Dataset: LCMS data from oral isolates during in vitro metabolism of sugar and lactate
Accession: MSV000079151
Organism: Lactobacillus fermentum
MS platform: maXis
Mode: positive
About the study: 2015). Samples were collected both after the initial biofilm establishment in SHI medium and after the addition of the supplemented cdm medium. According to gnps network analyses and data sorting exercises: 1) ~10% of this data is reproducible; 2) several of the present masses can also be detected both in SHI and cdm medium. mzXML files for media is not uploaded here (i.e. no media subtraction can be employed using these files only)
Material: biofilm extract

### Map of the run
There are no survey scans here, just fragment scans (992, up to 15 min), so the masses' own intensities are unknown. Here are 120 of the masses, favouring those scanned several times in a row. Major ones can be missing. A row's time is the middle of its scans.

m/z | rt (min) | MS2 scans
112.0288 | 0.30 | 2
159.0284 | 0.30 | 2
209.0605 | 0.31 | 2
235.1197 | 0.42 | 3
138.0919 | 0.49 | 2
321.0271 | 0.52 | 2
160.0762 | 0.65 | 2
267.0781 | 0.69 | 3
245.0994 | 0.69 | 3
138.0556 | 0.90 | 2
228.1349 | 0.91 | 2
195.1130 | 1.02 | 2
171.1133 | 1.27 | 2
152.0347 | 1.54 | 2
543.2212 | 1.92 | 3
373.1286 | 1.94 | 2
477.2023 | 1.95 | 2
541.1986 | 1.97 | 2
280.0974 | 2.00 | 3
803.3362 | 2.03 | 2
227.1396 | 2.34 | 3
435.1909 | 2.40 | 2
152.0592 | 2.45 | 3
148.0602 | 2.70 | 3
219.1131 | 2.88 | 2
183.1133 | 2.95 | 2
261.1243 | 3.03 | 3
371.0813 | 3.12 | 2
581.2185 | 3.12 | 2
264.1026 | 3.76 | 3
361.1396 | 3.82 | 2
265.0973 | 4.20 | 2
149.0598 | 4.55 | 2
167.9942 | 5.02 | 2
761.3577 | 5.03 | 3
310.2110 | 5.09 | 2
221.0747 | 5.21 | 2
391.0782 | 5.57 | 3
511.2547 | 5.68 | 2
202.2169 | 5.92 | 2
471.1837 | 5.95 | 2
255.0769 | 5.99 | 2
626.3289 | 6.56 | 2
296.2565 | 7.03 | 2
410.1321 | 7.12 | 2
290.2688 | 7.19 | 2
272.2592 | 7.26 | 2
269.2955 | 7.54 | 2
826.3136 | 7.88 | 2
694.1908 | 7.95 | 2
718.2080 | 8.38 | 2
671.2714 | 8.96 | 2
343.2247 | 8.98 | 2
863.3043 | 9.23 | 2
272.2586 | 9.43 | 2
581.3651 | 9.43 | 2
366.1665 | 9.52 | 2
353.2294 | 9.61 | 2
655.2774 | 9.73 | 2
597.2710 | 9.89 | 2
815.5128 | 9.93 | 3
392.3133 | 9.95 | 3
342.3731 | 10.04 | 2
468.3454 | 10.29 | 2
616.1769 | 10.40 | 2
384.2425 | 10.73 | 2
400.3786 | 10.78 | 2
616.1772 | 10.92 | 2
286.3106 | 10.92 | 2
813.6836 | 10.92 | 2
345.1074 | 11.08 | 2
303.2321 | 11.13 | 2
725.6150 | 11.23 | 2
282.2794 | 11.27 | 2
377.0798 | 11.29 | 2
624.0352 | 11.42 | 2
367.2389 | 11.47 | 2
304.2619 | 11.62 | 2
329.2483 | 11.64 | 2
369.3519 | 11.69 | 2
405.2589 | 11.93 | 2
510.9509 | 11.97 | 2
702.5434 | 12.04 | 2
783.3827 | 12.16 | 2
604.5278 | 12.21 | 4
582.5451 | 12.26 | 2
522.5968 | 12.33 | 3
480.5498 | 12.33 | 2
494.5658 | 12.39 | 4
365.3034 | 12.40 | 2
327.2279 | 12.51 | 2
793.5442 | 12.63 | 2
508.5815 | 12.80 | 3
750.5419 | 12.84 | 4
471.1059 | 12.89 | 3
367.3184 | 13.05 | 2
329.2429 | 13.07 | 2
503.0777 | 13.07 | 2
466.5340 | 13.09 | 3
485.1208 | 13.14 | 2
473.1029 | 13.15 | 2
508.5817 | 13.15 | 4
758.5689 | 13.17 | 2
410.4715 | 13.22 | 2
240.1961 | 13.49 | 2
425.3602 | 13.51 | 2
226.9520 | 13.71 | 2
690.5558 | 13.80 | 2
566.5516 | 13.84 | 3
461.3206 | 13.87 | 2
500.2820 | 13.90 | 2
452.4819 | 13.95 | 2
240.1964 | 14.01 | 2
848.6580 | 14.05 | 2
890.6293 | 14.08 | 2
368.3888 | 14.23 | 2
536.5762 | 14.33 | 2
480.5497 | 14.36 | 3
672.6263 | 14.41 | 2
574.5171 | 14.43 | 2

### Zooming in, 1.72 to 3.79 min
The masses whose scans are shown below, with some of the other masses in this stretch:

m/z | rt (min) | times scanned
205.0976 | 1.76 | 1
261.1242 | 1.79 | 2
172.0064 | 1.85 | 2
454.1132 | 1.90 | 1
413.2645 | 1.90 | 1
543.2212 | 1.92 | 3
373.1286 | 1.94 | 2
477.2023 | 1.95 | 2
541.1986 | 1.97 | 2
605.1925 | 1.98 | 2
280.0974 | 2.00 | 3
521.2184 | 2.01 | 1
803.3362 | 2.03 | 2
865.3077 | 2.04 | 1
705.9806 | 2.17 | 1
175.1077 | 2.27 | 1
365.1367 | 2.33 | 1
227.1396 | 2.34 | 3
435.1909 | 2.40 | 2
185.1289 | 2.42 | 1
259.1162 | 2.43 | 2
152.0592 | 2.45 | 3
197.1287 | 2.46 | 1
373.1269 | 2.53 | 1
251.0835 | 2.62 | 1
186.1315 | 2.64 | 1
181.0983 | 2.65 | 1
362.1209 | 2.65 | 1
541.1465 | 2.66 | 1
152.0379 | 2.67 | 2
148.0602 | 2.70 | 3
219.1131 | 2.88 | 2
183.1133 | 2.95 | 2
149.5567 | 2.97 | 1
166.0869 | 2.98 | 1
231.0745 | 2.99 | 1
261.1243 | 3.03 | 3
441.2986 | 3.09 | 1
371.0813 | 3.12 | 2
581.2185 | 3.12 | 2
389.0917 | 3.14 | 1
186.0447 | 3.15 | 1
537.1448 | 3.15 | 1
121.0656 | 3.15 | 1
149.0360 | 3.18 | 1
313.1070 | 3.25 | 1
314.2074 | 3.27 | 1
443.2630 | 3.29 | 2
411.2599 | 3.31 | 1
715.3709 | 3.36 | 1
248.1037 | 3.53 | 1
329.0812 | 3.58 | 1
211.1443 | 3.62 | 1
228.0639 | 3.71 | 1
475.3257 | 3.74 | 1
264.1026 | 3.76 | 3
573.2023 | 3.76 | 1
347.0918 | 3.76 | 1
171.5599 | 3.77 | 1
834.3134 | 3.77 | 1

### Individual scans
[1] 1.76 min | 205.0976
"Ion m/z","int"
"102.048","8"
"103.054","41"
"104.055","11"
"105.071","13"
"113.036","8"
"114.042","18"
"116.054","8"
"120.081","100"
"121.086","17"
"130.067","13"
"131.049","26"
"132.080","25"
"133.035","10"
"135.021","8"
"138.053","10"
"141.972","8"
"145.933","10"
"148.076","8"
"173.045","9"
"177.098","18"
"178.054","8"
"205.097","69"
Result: Composition C11H13N2O2+; not identified further. Estimated probability 0.97.
Possible structures (probability): 0.26 Glycyl-phenylalanine, NCC(=O)NC(Cc1ccccc1)C(=O)O as [M+H-H2O]+; 0.06 O=C1CNC(=O)C(Cc2ccccc2)N1 as [M+H]+; 0.68 something else
Peaks: 103.054 = C8H7+; 105.071 = C8H9+; 113.036 = C4H5N2O2+ (C7H8 lost); 120.081 = C8H10N+ (C3H3NO2 lost); 131.049 = C9H7O+ (C2H6N2O lost); 132.080 = C9H10N+ (C2H3NO2 lost); 138.053 = C7H8NO2+ (C4H5N lost); 148.076 = C9H10NO+ (C2H3NO lost); 205.097 = C11H13N2O2+ precursor

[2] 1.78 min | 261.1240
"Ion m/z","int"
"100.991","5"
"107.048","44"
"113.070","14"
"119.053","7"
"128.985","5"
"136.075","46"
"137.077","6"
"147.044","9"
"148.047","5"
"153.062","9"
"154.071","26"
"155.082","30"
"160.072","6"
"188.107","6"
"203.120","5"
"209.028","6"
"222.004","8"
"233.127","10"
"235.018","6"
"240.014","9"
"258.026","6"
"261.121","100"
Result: Tentatively cyclo(tyrosyl-prolyl), O=C1NC(Cc2ccc(O)cc2)C(=O)N2CCCC12 or a related isomer (C14H16N2O3, [M+H]+). Estimated probability 0.58. Likely class: Carboxylic acids and derivatives.
Peaks: 107.048 = C7H7O+; 113.070 = C5H9N2O+; 136.075 = C8H10NO+; 147.044 = C9H7O2+; 155.082 = C7H11N2O2+; 188.107 = C12H14NO+ (C2H3NO2 lost); 233.127 = C13H17N2O2+ (CO lost); 261.121 = C14H17N2O3+ precursor

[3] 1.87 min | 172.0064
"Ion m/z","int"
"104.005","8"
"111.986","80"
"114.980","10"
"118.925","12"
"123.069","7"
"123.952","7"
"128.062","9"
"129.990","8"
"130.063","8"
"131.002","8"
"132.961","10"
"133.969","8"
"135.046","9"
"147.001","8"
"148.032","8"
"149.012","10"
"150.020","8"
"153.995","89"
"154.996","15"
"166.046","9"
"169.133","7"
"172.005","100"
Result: Ion C6H6NO3S+, likely [M+H]+ of C6H5NO3S; structure open. Estimated probability 0.78. Likely class: Azoles. A better scan would help confirm this.
Possible structures for C6H5NO3S [M+H]+ (probability): 0.31 2-acetyl-1,3-thiazole-4-carboxylic acid, CC(=O)c1nc(C(=O)O)cs1; 0.69 something else
Peaks: 111.986 = C4H2NOS+ (C2H4O2 lost); 153.995 = C6H4NO2S+ (H2O lost); 172.005 = C6H6NO3S+ precursor

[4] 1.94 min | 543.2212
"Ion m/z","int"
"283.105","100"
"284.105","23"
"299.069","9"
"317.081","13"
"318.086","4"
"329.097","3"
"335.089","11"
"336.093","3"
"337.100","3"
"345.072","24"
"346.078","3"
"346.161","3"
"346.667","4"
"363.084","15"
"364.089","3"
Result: Composition C28H32N4NaO6+; not identified further. Estimated probability 0.98. Likely class: Carboxylic acids and derivatives.

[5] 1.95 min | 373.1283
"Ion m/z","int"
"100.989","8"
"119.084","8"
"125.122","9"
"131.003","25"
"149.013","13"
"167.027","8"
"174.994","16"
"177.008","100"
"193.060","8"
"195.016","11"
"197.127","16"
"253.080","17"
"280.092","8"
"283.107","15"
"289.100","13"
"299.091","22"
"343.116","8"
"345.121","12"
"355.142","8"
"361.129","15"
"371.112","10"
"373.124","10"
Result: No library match. Candidate ion formulas, none certain: C12H25N2O9S+, score 0.10.

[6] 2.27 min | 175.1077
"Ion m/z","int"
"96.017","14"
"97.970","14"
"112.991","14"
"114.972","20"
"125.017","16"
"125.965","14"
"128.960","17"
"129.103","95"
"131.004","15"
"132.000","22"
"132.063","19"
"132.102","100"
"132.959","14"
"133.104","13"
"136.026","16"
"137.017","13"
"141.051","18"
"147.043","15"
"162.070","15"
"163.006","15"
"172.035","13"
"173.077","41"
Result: Ion C7H15N2O3+, likely [M+H]+ of C7H14N2O3; structure open. Some main peaks are unassigned, so the spectrum may be mixed.

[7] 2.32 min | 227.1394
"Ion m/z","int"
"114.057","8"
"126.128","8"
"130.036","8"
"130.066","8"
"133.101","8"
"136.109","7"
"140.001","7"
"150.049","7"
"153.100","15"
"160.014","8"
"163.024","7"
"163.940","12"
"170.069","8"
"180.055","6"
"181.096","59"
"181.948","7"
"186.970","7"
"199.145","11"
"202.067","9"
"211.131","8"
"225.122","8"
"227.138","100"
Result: Composition C11H19N2O3+; not identified further. A better scan would help confirm this.

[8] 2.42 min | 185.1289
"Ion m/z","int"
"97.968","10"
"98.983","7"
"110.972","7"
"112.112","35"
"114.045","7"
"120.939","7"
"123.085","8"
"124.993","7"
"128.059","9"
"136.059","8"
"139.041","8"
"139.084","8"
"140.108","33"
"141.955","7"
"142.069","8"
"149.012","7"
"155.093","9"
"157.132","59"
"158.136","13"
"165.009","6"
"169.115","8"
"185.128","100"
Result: Best ion formula, uncertain: C9H17N2O2+. Estimated probability 0.59. Likely class: Carboxylic acids and derivatives.
Possible structures for C9H16N2O2 [M+H]+ (probability): 0.09 3-methyl-6-(2-methylpropyl)piperazine-2,5-dione, CC(C)CC1NC(=O)C(C)NC1=O; 0.05 3-[(2S)-Butan-2-yl]-6-methylpiperazine-2,5-dione, CCC(C)C1NC(=O)C(C)NC1=O; 0.86 something else
Peaks: 112.112 = C7H14N+ (C2H3NO2 lost); 140.108 = C8H14NO+ (CH3NO lost); 157.132 = C8H17N2O+ (CO lost)

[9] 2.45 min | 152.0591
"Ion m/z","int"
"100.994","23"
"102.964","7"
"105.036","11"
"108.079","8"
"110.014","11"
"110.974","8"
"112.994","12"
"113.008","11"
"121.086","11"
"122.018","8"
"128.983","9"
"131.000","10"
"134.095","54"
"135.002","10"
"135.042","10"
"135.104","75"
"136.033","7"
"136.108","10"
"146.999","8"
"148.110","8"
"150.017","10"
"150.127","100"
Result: Best ion formula, uncertain: C5H6N5O+. A better scan would help confirm this. Some main peaks are unassigned, so the spectrum may be mixed.

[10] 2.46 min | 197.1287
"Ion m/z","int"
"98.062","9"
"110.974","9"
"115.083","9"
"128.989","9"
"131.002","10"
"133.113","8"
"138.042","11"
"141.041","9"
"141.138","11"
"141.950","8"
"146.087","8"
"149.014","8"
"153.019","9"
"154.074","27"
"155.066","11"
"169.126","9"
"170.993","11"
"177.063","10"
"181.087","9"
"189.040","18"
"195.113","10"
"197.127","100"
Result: Best ion formula, uncertain: C10H17N2O2+. Possibly formed in the source.

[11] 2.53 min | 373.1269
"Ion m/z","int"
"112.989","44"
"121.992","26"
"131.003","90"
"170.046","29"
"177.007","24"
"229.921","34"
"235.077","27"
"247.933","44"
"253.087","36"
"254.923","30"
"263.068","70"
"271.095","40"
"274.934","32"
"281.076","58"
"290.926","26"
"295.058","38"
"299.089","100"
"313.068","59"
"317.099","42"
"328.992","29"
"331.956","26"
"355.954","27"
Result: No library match. Candidate ion formulas, none certain: C16H25N2O4S2+, score 0.12. Mass differences fit C8H13NO5 to 170.046.

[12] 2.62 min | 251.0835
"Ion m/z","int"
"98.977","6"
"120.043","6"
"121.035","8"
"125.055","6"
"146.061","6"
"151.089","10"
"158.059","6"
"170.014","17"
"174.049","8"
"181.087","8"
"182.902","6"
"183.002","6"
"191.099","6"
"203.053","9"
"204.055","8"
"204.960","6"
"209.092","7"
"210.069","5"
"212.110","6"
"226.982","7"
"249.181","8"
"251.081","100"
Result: Composition C10H16N2NaO2S+; not identified further. This ion alone may not settle the call.

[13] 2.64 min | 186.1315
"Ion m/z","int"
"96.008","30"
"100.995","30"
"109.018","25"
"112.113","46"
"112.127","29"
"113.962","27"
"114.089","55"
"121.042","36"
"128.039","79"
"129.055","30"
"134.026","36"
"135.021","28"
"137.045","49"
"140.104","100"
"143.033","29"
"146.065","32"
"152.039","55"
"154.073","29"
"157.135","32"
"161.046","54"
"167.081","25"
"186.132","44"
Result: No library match. No formula scored well. Small ions: 112.113 C7H14N+.

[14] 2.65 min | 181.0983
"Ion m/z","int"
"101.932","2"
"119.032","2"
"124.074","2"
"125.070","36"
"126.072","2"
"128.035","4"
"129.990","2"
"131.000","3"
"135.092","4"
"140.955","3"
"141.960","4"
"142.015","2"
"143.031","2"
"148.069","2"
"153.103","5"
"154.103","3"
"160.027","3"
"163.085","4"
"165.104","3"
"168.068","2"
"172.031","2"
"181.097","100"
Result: Best ion formula, uncertain: C9H13N2O2+. Estimated probability 0.80.
Peaks: 124.074 = C7H10NO+ (C2H3NO lost); 125.070 = C6H9N2O+ (C3H4O lost); 135.092 = C8H11N2+ (CH2O2 lost); 153.103 = C8H13N2O+ (CO lost); 163.085 = C9H11N2O+ (H2O lost); 181.097 = C9H13N2O2+ precursor

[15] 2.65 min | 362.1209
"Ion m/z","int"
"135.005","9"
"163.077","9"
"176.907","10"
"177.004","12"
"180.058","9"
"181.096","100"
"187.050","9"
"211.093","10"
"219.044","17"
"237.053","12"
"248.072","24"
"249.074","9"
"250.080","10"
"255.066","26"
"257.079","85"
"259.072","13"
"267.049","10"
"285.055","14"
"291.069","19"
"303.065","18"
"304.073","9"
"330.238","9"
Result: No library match. Candidate ion formulas, none certain: C17H20N3O4S+, score 0.09.

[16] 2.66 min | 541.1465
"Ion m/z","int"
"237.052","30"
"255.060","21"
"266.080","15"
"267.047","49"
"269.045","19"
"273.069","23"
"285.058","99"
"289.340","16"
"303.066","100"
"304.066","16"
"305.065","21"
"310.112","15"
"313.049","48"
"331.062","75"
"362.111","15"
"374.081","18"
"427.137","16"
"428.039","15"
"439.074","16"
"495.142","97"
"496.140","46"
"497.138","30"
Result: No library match. Candidate ion formulas, none certain: C26H25N2O11+, score 0.16. Mass differences fit CH2O2 to 495.142.

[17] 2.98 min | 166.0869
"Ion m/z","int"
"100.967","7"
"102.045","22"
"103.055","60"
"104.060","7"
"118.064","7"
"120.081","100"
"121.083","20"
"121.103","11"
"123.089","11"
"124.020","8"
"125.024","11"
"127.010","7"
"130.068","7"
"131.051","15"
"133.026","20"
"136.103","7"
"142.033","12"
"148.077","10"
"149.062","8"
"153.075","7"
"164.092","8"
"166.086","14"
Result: Ion C9H12NO2+, likely [M+H]+ of C9H11NO2; structure open. Estimated probability 0.96.
Possible structures for C9H11NO2 [M+H]+ (probability): 0.10 Phenylalanine, NC(Cc1ccccc1)C(=O)O; 0.05 Atrolactamide, CC(O)(C(N)=O)c1ccccc1; 0.85 something else
Peaks: 103.055 = C8H7+ (CH5NO2 lost); 118.064 = C8H8N+ (CH4O2 lost); 120.081 = C8H10N+ (CH2O2 lost); 166.086 = C9H12NO2+ precursor

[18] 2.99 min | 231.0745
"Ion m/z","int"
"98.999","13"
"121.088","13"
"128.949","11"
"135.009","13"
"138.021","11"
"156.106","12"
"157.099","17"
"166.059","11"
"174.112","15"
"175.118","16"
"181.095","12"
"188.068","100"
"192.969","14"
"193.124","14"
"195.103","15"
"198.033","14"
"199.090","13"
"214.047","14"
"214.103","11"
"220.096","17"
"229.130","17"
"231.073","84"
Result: Composition C10H12N2NaO3+; not identified further. This ion alone may not settle the call.

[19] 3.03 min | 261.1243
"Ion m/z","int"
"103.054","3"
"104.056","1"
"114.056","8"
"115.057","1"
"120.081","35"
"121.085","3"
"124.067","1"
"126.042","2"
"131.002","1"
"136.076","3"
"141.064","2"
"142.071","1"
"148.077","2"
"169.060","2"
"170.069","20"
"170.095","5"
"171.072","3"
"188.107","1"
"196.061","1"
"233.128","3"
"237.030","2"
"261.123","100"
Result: Formula C14H16N2O3, ion [M+H]+. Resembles cyclo(Phe-4-Hyp) (O=C1NC(Cc2ccccc2)C(=O)N2CC(O)CC12) but not peak for peak; possibly an isomer. Class: Organic acids and derivatives > Carboxylic acids and derivatives.
Peaks: 103.054 = C8H7+; 114.056 = C5H8NO2+; 120.081 = C8H10N+; 233.128 = C13H17N2O2+ (CO lost); 261.123 = C14H17N2O3+ precursor

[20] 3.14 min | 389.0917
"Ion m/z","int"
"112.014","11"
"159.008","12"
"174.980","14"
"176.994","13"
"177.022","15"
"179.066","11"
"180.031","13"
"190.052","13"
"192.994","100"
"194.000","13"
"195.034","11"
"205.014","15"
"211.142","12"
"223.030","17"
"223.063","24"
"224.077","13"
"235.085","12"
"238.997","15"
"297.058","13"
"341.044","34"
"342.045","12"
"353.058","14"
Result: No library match. Candidate ion formulas, none certain: C17H17N4O5S+, score 0.15.

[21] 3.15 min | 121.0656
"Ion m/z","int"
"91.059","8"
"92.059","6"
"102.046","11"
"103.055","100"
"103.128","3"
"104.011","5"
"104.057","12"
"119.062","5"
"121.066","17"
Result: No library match. Candidate ion formulas, none certain: C8H9O+, score 0.88. The first would be C8H8O as [M+H]+. Mass differences fit H2O to 103.055.

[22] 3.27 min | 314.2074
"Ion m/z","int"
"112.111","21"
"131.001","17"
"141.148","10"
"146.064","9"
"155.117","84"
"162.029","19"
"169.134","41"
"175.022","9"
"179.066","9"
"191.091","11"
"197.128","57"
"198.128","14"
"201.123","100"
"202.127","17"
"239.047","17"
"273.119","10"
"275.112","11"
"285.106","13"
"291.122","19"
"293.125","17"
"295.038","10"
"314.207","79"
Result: Ion C15H28N3O4+, likely [M+H]+ of C15H27N3O4; structure open. Estimated probability 0.76.
Peaks: 112.111 = C7H14N+; 155.117 = C8H15N2O+; 169.134 = C9H17N2O+; 197.128 = C10H17N2O2+; 201.123 = C9H17N2O3+; 314.207 = C15H28N3O4+ precursor

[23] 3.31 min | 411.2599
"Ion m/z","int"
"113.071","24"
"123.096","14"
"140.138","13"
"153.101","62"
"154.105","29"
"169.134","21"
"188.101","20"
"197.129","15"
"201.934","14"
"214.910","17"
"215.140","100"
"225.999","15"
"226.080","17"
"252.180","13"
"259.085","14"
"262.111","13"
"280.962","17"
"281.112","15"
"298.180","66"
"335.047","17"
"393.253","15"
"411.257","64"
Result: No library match. Candidate ion formulas, none certain: C20H35N4O5+, score 0.10.

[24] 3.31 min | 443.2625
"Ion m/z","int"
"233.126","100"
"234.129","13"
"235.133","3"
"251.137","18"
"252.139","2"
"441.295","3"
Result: Composition C22H36N4NaO4+; not identified further. Estimated probability 0.97.

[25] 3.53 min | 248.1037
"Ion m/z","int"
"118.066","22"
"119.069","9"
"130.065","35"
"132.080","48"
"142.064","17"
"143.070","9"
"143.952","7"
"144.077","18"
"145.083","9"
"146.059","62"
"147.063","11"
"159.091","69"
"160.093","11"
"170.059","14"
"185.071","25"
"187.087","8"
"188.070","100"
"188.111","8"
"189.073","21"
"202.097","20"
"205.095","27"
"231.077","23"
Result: Level 3: C12H13N3O3 | [M+H]+ | NC(=O)NC(Cc1c[nH]c2ccccc12)C(=O)O or isomer.
Peaks: 118.066 = C8H8N+; 130.065 = C9H8N+; 132.080 = C9H10N+; 142.064 = C10H8N+; 143.070 = C7H11O3+; 144.077 = C5H10N3O2+; 146.059 = C9H8NO+; 159.091 = C10H11N2+ (C2H3NO3 lost); 170.059 = C11H8NO+ (CH6N2O2 lost); 185.071 = C11H9N2O+ (CH5NO2 lost); 187.087 = C11H11N2O+ (CH3NO2 lost); 188.070 = C11H10NO2+ (CH4N2O lost); 202.097 = C11H12N3O+ (CH2O2 lost); 205.095 = C11H13N2O2+ (HNCO lost); 231.077 = C12H11N2O3+ (NH3 lost)

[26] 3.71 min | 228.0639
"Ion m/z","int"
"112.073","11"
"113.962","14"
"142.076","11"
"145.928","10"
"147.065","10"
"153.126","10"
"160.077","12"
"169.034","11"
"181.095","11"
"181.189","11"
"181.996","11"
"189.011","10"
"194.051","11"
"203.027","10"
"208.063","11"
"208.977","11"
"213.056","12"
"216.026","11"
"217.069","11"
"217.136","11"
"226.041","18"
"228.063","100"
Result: Composition C11H11NNaO3+; not identified further. This ion alone may not settle the call. Some main peaks are unassigned, so the spectrum may be mixed.

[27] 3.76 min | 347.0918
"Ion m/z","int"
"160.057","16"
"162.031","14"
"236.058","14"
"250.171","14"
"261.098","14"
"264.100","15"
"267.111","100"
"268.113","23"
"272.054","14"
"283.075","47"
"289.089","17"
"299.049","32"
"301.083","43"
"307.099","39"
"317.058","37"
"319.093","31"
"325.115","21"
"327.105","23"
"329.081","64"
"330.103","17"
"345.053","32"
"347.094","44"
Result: Best ion formula, uncertain: C21H15O5+. A better scan would help confirm this. Some main peaks are unassigned, so the spectrum may be mixed.

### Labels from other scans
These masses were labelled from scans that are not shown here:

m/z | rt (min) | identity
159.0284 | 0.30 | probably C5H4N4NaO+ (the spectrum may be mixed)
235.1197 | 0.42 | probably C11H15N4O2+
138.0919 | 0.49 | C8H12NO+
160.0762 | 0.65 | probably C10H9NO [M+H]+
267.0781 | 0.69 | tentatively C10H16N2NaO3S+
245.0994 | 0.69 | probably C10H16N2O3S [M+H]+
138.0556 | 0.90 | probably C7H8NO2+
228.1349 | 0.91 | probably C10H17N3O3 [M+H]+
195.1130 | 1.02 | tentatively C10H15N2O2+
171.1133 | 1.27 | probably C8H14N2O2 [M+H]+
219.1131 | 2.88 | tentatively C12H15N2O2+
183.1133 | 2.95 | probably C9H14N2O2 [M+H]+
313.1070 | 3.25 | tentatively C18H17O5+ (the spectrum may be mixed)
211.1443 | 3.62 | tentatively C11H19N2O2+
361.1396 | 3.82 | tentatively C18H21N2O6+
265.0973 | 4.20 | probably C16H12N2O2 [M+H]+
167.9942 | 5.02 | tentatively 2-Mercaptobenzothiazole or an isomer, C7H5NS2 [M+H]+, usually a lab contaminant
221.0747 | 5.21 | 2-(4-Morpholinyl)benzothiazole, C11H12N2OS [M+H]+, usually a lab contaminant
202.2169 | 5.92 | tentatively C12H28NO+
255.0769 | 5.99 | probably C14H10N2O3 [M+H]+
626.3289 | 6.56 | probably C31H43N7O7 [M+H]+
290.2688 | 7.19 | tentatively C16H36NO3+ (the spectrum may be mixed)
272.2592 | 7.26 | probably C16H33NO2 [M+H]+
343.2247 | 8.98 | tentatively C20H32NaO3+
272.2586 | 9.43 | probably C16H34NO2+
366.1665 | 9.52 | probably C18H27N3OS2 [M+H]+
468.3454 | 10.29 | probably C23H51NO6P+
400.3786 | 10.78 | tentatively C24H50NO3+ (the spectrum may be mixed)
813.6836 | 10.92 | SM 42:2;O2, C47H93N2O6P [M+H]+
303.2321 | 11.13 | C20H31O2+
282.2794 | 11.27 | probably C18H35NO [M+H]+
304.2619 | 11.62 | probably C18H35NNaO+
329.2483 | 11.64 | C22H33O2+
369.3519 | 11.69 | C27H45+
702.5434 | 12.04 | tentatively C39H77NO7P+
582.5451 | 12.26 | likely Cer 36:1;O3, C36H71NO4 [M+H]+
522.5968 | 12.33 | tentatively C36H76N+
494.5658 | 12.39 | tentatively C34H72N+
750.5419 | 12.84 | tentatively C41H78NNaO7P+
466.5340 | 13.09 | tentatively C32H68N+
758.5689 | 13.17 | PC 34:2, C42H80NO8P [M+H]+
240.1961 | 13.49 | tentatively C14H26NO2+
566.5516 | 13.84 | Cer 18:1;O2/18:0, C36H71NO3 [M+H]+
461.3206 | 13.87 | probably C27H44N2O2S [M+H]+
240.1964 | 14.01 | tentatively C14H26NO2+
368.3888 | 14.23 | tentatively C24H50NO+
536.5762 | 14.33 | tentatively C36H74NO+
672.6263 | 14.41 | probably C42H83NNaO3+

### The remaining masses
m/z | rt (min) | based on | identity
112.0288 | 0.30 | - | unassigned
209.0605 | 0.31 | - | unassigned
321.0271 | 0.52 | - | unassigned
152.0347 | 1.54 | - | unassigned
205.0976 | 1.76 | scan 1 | C11H13N2O2+
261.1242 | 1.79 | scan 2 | tentatively cyclo(tyrosyl-prolyl) or an isomer, C14H16N2O3 [M+H]+
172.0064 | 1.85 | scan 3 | probably C6H5NO3S [M+H]+
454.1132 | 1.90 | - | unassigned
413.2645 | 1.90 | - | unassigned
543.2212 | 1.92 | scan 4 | C28H32N4NaO6+
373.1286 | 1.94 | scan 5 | unassigned
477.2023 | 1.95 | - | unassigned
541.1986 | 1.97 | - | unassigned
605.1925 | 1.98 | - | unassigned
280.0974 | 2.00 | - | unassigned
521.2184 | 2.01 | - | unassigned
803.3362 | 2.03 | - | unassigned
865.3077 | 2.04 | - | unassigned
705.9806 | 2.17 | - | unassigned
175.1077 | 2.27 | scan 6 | probably C7H14N2O3 [M+H]+ (the spectrum may be mixed)
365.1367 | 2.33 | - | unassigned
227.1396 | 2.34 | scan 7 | probably C11H19N2O3+
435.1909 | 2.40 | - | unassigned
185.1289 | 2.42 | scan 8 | tentatively C9H17N2O2+
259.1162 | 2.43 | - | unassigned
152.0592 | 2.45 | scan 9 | tentatively C5H6N5O+ (the spectrum may be mixed)
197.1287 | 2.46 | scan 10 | tentatively C10H17N2O2+
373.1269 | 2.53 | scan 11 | unassigned
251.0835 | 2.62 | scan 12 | probably C10H16N2NaO2S+
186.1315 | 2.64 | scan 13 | unassigned
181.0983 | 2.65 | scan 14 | tentatively C9H13N2O2+
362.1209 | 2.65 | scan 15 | unassigned
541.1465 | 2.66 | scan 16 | unassigned
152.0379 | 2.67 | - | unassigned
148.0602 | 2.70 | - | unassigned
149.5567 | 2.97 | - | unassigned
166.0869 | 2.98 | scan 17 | probably C9H11NO2 [M+H]+
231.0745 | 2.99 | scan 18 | probably C10H12N2NaO3+
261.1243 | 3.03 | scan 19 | tentatively cyclo(Phe-4-Hyp) or an isomer, C14H16N2O3 [M+H]+
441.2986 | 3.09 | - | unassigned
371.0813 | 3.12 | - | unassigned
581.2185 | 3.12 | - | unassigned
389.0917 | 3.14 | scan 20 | unassigned
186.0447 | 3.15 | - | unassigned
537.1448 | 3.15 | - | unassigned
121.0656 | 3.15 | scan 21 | unassigned
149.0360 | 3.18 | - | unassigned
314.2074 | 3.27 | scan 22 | probably C15H27N3O4 [M+H]+
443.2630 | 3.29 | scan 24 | C22H36N4NaO4+
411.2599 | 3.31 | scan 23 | unassigned
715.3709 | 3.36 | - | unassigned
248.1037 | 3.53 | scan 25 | tentatively NC(=O)NC(Cc1c[nH]c2ccccc12)C(=O)O or an isomer, C12H13N3O3 [M+H]+
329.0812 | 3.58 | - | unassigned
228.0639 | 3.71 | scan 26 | probably C11H11NNaO3+ (the spectrum may be mixed)
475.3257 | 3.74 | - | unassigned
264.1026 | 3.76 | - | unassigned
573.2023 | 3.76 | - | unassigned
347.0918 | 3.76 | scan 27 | tentatively C21H15O5+ (the spectrum may be mixed)
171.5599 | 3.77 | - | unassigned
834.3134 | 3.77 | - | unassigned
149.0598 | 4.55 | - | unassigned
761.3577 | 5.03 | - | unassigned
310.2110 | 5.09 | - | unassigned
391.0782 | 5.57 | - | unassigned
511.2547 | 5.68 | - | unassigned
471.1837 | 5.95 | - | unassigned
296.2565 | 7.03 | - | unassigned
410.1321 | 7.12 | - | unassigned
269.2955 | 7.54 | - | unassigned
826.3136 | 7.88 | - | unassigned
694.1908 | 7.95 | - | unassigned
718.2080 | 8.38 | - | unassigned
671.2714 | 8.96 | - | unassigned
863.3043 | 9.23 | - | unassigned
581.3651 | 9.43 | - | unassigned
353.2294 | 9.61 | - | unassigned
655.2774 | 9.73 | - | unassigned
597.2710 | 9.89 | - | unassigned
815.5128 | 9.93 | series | probably an ethoxylated polymer, in a series with steps of C2H4O
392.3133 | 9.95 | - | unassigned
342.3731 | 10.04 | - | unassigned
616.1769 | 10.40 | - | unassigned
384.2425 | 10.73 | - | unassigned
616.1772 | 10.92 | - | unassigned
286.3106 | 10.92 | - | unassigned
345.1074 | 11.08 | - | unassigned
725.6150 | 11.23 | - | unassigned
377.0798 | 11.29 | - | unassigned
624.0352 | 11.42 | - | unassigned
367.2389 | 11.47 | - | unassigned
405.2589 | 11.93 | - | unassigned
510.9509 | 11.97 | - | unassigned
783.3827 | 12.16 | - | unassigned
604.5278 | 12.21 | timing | probably [M+Na]+ of the molecule that gives 582.5451 (likely Cer 36:1;O3)
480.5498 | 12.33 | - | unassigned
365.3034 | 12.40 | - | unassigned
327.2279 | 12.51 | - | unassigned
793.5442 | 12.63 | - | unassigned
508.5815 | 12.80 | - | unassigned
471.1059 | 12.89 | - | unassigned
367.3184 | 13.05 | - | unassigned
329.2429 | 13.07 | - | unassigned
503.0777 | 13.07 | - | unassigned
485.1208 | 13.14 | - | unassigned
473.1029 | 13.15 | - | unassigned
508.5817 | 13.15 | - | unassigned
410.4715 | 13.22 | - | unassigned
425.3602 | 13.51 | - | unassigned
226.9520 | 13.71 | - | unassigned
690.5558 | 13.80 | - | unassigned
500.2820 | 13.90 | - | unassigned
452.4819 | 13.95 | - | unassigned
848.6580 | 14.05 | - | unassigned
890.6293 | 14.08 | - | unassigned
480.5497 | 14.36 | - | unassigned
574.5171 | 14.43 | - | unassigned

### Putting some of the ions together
- At 12.26 min, 2 masses probably come from one molecule, likely Cer 36:1;O3 (C36H71NO4): 582.5451 [M+H]+ and 604.5278 [M+Na]+.